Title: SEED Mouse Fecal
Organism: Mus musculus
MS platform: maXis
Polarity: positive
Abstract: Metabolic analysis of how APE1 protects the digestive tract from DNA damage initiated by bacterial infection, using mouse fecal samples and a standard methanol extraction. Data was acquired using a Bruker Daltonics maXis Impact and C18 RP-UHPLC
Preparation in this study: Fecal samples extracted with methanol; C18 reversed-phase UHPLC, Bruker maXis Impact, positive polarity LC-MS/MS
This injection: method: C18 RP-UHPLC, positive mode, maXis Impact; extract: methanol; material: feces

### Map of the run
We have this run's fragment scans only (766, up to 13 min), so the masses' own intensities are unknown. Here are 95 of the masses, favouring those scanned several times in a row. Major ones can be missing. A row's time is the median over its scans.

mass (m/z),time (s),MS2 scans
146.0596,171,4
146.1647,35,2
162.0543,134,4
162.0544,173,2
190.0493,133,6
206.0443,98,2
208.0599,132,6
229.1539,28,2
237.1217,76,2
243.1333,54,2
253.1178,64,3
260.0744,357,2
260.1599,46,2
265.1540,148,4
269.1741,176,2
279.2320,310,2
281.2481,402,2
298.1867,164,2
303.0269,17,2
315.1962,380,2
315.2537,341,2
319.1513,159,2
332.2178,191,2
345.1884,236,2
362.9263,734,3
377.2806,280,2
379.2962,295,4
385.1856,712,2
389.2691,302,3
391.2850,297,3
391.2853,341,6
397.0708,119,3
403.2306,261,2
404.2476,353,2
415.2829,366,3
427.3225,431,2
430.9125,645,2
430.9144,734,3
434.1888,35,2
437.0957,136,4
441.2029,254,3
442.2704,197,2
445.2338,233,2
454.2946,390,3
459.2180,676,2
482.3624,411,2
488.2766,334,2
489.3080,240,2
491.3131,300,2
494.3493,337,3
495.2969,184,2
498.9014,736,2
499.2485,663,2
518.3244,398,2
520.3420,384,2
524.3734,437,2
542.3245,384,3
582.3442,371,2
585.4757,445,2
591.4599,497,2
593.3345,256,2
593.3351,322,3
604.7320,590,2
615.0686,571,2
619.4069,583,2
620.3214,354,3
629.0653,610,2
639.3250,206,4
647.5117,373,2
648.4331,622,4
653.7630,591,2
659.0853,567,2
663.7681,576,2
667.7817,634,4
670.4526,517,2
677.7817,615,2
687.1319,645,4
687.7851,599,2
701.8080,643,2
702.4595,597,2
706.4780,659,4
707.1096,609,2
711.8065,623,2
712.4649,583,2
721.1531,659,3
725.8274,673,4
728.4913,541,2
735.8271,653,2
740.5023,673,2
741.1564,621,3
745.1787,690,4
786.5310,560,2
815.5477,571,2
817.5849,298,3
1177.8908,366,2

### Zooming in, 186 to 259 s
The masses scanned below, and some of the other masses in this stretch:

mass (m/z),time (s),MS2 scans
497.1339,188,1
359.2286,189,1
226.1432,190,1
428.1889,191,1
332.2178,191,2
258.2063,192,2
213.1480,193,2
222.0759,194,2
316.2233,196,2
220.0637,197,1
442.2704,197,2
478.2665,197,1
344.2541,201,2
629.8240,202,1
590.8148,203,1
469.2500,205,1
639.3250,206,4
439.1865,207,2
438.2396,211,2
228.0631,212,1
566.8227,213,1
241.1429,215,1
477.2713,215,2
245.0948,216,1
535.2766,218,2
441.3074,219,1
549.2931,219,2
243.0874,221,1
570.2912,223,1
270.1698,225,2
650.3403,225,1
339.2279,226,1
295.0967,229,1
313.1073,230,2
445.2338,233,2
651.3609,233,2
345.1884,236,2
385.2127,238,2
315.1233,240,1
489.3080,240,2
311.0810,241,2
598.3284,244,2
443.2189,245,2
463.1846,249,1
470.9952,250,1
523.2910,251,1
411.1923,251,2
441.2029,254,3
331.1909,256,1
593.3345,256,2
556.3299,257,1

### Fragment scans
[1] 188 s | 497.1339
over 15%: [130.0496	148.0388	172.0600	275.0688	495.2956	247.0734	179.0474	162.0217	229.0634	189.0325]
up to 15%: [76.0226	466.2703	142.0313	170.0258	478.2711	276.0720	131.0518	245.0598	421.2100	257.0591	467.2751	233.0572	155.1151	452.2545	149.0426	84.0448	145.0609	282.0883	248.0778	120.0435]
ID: Tentative composition C20H25N4O9S+.
Structure candidates for C20H24N4O9S [M+H]+, most likely first:
CC(=O)NC(CCC(=O)NC(CSC(=O)c1ccccc1NC=O)C(=O)NCC(=O)O)C(=O)O (in silico) (15%)
something else (85%)
Annotated peaks:
m/z 179.0474 C5H11N2O3S+
m/z 172.0600 C7H10NO4+
m/z 162.0217 C5H8NO3S+
m/z 148.0388 C8H6NO2+
m/z 145.0609 C5H9N2O3+
m/z 142.0313 C6H8NOS+
m/z 130.0496 C5H8NO3+
m/z 120.0435 C7H6NO+
m/z 84.0448 C4H6NO+
m/z 76.0226 C2H6NS+

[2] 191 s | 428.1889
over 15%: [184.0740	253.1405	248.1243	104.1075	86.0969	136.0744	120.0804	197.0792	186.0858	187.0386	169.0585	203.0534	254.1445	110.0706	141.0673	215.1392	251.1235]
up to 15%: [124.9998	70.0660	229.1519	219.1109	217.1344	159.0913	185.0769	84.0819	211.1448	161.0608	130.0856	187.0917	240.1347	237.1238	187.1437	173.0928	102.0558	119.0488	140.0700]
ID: Neutral losses: C6H12O6 to 248.1243. Fragments with one fitting formula: 159.0913 C10H11N2+, 120.0804 C8H10N+, 104.1075 C5H14NO+, 102.0558 C4H8NO2+, 86.0969 C5H12N+, 84.0819 C5H10N+, 70.0660 C4H8N+. No confident formula. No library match.

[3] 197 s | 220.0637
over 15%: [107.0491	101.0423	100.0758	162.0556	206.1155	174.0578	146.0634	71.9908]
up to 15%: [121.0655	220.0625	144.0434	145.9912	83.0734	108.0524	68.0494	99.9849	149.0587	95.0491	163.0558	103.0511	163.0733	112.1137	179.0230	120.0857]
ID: Likely formula C8H13NO4S ([M+H]+, ion C8H14NO4S+).
Annotated peaks:
m/z 220.0625 precursor
m/z 174.0578 C7H12NO2S+ (loss of CH2O2)
m/z 146.0634 C6H12NOS+ (loss of C2H2O3)
m/z 145.9912 C4H4NO3S+ (loss of C4H10O)
m/z 121.0655 C8H9O+
m/z 107.0491 C7H7O+
m/z 101.0423 C5H9S+
m/z 100.0758 C5H10NO+
m/z 99.9849 C3H2NOS+
m/z 95.0491 C6H7O+
m/z 71.9908 C2H2NS+
m/z 68.0494 C4H6N+

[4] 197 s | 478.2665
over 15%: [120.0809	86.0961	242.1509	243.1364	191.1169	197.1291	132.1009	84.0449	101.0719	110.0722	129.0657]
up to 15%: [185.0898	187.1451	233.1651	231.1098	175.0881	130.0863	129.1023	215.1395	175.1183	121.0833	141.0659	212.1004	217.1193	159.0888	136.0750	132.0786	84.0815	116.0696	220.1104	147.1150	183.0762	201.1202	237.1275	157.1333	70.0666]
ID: Tentative composition C23H36N5O6+.
Annotated peaks:
m/z 237.1275 C17H17O+
m/z 233.1651 C14H21N2O+
m/z 220.1104 C16H14N+
m/z 217.1193 C9H17N2O4+
m/z 215.1395 C10H19N2O3+
m/z 197.1291 C10H17N2O2+
m/z 191.1169 C11H15N2O+
m/z 187.1451 C9H19N2O2+
m/z 185.0898 C6H11N5O2+•
m/z 183.0762 C8H11N2O3+
m/z 175.1183 C6H15N4O2+
m/z 157.1333 C8H17N2O+
m/z 141.0659 C6H9N2O2+
m/z 136.0750 C8H10NO+
m/z 132.1009 C6H14NO2+
m/z 130.0863 C6H12NO2+
m/z 129.1023 C6H13N2O+
m/z 129.0657 C5H9N2O2+
m/z 120.0809 C8H10N+
m/z 116.0696 C5H10NO2+
m/z 101.0719 C4H9N2O+
m/z 86.0961 C5H12N+
m/z 84.0815 C5H10N+
m/z 84.0449 C4H6NO+

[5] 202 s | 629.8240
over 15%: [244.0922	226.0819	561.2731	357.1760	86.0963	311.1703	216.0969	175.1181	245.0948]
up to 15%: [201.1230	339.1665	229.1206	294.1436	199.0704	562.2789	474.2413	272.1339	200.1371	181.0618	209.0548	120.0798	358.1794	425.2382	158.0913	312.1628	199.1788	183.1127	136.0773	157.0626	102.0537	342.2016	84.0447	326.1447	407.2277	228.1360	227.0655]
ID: Fragments with one fitting formula: 102.0537 C4H8NO2+, 86.0963 C5H12N+, 84.0447 C4H6NO+. No confident formula. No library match.

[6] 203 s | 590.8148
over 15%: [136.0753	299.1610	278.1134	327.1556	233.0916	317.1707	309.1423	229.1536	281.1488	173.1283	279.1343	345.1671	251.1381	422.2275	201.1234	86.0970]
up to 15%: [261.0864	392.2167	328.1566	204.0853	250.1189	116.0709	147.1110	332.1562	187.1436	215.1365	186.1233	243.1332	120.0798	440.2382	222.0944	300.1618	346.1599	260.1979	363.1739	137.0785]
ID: Fragments with one fitting formula: 116.0709 C5H10NO2+, 86.0970 C5H12N+. No confident formula. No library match.

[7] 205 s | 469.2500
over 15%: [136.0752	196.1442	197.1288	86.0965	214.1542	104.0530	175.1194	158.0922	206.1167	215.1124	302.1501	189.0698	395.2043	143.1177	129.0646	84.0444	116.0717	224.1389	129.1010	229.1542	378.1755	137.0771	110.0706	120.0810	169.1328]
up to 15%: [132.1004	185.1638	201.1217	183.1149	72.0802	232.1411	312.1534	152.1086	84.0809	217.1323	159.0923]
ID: Fragments with one fitting formula: 120.0810 C8H10N+, 86.0965 C5H12N+, 84.0809 C5H10N+, 84.0444 C4H6NO+, 72.0802 C4H10N+. No confident formula. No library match.

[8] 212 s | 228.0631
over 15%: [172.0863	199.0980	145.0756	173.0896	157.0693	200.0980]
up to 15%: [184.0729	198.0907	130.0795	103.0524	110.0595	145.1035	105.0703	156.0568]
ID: Composition C11H11NNaO3+; not identified further. Another ion of the same compound would help confirm this. Much of the strong signal is not assigned to this ion.

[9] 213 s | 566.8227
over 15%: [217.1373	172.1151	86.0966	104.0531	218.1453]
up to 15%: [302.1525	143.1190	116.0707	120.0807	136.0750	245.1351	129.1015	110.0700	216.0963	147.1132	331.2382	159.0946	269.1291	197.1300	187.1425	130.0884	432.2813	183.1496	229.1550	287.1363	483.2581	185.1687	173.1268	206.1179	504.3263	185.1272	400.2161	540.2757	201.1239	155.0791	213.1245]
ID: Fragments with one fitting formula: 120.0807 C8H10N+, 116.0707 C5H10NO2+, 86.0966 C5H12N+. No confident formula. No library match.

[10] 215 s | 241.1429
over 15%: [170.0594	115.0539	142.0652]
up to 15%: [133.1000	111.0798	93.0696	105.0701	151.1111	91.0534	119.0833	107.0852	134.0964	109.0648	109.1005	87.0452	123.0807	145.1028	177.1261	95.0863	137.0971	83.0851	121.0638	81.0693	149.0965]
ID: Fragments with one fitting formula: 142.0652 C10H8N+, 134.0964 C9H12N+, 107.0852 C8H11+, 105.0701 C8H9+, 93.0696 C7H9+, 87.0452 C4H7O2+. No confident formula. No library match.

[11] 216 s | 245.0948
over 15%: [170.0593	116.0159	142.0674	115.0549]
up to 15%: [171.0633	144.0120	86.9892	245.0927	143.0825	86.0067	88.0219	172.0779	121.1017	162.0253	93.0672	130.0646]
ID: [M+H]+ of C12H10N4O2; best candidate, uncertain: lumichrome, Cc1cc2nc3[nH]c(=O)[nH]c(=O)c3nc2cc1C. The selected precursor is its M+2 isotope peak.

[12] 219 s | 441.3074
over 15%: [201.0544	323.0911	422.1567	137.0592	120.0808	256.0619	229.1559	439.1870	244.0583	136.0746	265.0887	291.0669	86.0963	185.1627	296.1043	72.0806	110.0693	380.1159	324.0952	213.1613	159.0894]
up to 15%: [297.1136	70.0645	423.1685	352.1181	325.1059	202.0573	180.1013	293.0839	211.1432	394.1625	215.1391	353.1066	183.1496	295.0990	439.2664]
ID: Likely formula C22H40N4O5 ([M+H]+, ion C22H41N4O5+). Much of the strong signal is not assigned to this ion.

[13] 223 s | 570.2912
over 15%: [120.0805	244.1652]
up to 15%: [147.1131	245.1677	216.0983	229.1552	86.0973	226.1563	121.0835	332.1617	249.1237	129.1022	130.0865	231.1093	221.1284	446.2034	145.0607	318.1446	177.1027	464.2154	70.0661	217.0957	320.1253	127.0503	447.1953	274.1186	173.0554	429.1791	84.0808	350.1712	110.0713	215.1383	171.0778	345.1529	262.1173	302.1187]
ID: Fragments with one fitting formula: 120.0805 C8H10N+, 86.0973 C5H12N+, 84.0808 C5H10N+, 70.0661 C4H8N+. No confident formula. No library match.

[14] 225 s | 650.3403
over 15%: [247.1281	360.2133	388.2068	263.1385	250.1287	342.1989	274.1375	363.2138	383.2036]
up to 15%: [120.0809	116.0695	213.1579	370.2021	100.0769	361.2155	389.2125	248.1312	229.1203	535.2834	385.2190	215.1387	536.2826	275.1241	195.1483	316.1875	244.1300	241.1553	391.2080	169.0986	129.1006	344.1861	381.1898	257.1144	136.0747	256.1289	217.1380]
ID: Likely formula C31H47N5O10 ([M+H]+, ion C31H48N5O10+). Class: Carboxylic acids and derivatives.
Annotated peaks:
m/z 391.2080 C17H31N2O8+
m/z 388.2068 C17H30N3O7+
m/z 370.2021 C22H28NO4+
m/z 360.2133 C16H30N3O6+
m/z 342.1989 C11H28N5O7+
m/z 316.1875 C14H26N3O5+
m/z 275.1241 C11H19N2O6+
m/z 263.1385 C14H19N2O3+
m/z 257.1144 C11H17N2O5+
m/z 256.1289 C11H18N3O4+
m/z 247.1281 C10H19N2O5+
m/z 244.1300 C10H18N3O4+
m/z 241.1553 C12H21N2O3+
m/z 215.1387 C10H19N2O3+
m/z 195.1483 C11H19N2O+
m/z 136.0747 C8H10NO+
m/z 120.0809 C8H10N+

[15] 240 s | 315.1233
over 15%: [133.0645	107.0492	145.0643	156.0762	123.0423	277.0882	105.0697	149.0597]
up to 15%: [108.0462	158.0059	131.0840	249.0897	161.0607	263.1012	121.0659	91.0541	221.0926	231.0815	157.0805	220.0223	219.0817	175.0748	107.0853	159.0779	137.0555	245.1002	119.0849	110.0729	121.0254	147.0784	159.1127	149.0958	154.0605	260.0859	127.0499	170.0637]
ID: Likely formula C18H18O5 ([M+H]+, ion C18H19O5+).
Structure candidates for C18H18O5 [M+H]+, most likely first:
5-Hydroxyenterolactone, O=C1OCC(Cc2cccc(O)c2)C1Cc1cc(O)cc(O)c1 (5%)
6-Hydroxyenterolactone, O=C1OCC(Cc2cccc(O)c2)C1Cc1cc(O)ccc1O (5%)
4'-Hydroxyenterolactone, O=C1OCC(Cc2ccc(O)c(O)c2)C1Cc1cccc(O)c1 (5%)
4-Hydroxyenterolactone, O=C1OCC(Cc2cccc(O)c2)C1Cc1ccc(O)c(O)c1 (5%)
7-Hydroxyenterolactone, O=C1OCC(Cc2cccc(O)c2)C1C(O)c1cccc(O)c1 (3%)
something else (77%)
Annotated peaks:
m/z 249.0897 C17H13O2+
m/z 231.0815 C17H11O+
m/z 219.0817 C16H11O+
m/z 175.0748 C11H11O2+
m/z 161.0607 C10H9O2+
m/z 149.0958 C10H13O+
m/z 149.0597 C9H9O2+
m/z 145.0643 C10H9O+
m/z 133.0645 C9H9O+
m/z 121.0659 C8H9O+
m/z 119.0849 C9H11+
m/z 107.0853 C8H11+
m/z 107.0492 C7H7O+
m/z 105.0697 C8H9+
m/z 91.0541 C7H7+

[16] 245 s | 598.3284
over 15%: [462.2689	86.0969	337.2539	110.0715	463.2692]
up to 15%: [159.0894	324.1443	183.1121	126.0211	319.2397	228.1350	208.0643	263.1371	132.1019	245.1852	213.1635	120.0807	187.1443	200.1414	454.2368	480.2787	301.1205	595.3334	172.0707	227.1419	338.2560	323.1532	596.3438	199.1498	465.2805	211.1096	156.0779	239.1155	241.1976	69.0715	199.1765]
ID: Fragments with one fitting formula: 172.0707 C6H10N3O3+, 120.0807 C8H10N+, 86.0969 C5H12N+. No confident formula. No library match.

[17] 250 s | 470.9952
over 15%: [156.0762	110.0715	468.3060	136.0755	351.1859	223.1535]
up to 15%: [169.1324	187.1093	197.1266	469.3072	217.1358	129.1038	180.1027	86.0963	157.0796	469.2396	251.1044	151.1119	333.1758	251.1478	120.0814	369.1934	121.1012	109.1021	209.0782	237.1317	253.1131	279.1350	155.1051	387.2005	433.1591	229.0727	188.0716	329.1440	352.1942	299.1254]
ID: Fragments with one fitting formula: 121.1012 C9H13+, 120.0814 C8H10N+, 109.1021 C8H13+, 86.0963 C5H12N+. No confident formula. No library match.

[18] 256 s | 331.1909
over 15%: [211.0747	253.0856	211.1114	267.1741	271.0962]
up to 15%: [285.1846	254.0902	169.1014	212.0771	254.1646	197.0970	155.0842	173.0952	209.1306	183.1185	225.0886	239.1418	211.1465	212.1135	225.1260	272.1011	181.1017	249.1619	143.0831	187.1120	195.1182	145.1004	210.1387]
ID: Composition C20H27O4+; not identified further. This scan alone may not settle the call. Much of the strong signal is not assigned to this ion.

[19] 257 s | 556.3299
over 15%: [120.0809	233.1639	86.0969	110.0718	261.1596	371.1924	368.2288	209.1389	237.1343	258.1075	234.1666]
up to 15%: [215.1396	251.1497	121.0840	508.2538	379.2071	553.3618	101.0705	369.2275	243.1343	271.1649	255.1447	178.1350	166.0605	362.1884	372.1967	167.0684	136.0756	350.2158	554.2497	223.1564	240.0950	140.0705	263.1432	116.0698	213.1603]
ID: Fragments with one fitting formula: 120.0809 C8H10N+, 116.0698 C5H10NO2+, 101.0705 C4H9N2O+, 86.0969 C5H12N+. No confident formula. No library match.

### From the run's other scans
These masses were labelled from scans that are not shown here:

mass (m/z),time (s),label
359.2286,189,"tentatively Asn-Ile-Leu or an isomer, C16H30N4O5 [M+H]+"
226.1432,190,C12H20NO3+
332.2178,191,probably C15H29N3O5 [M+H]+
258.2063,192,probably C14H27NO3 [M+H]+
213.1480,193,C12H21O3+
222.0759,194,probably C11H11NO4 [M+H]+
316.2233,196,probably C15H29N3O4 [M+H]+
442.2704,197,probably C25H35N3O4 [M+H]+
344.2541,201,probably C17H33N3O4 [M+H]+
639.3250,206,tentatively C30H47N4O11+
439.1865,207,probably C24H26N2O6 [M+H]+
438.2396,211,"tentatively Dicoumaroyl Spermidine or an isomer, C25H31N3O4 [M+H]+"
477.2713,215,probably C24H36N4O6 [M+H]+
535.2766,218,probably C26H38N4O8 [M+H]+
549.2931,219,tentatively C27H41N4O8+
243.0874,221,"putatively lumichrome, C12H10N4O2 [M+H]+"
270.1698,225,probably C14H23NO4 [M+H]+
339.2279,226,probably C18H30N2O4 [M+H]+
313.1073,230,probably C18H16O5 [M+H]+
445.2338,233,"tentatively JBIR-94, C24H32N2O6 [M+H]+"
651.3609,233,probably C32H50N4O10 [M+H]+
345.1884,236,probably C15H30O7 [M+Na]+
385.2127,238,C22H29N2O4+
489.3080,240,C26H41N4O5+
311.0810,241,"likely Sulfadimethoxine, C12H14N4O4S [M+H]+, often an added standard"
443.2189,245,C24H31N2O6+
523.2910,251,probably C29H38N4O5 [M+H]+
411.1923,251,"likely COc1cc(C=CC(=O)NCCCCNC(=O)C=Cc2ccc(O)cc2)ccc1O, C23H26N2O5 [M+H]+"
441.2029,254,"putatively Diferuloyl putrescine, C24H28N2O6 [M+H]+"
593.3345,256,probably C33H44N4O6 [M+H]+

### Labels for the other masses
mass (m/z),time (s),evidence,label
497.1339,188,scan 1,tentatively C20H25N4O9S+
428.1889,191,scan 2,unknown
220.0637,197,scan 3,probably C8H13NO4S [M+H]+
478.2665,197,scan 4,tentatively C23H36N5O6+
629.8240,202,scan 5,unknown
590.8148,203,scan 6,unknown
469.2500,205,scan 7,unknown
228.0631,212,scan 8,probably C11H11NNaO3+ (the spectrum may be mixed)
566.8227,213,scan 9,unknown
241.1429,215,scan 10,unknown
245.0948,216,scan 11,perhaps an isotope peak of C12H11N4O2+
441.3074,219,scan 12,probably C22H40N4O5 [M+H]+ (the spectrum may be mixed)
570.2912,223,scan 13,unknown
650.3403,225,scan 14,probably C31H47N5O10 [M+H]+
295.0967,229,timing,probably [M+H-H2O]+ of the molecule that gives 313.1073 (C18H16O5)
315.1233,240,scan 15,probably C18H18O5 [M+H]+
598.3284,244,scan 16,unknown
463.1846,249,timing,probably [M+Na]+ of the molecule that gives 441.2029 (putatively Diferuloyl putrescine)
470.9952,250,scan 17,unknown
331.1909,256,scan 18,probably C20H27O4+ (the spectrum may be mixed)
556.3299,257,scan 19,unknown

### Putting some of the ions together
- At 230 s, 2 masses probably come from one molecule, C18H16O5: 313.1073 [M+H]+ and 295.0967 [M+H-H2O]+.
- At 254 s, 2 masses probably come from one molecule, putatively Diferuloyl putrescine (C24H28N2O6): 441.2029 [M+H]+ and 463.1846 [M+Na]+.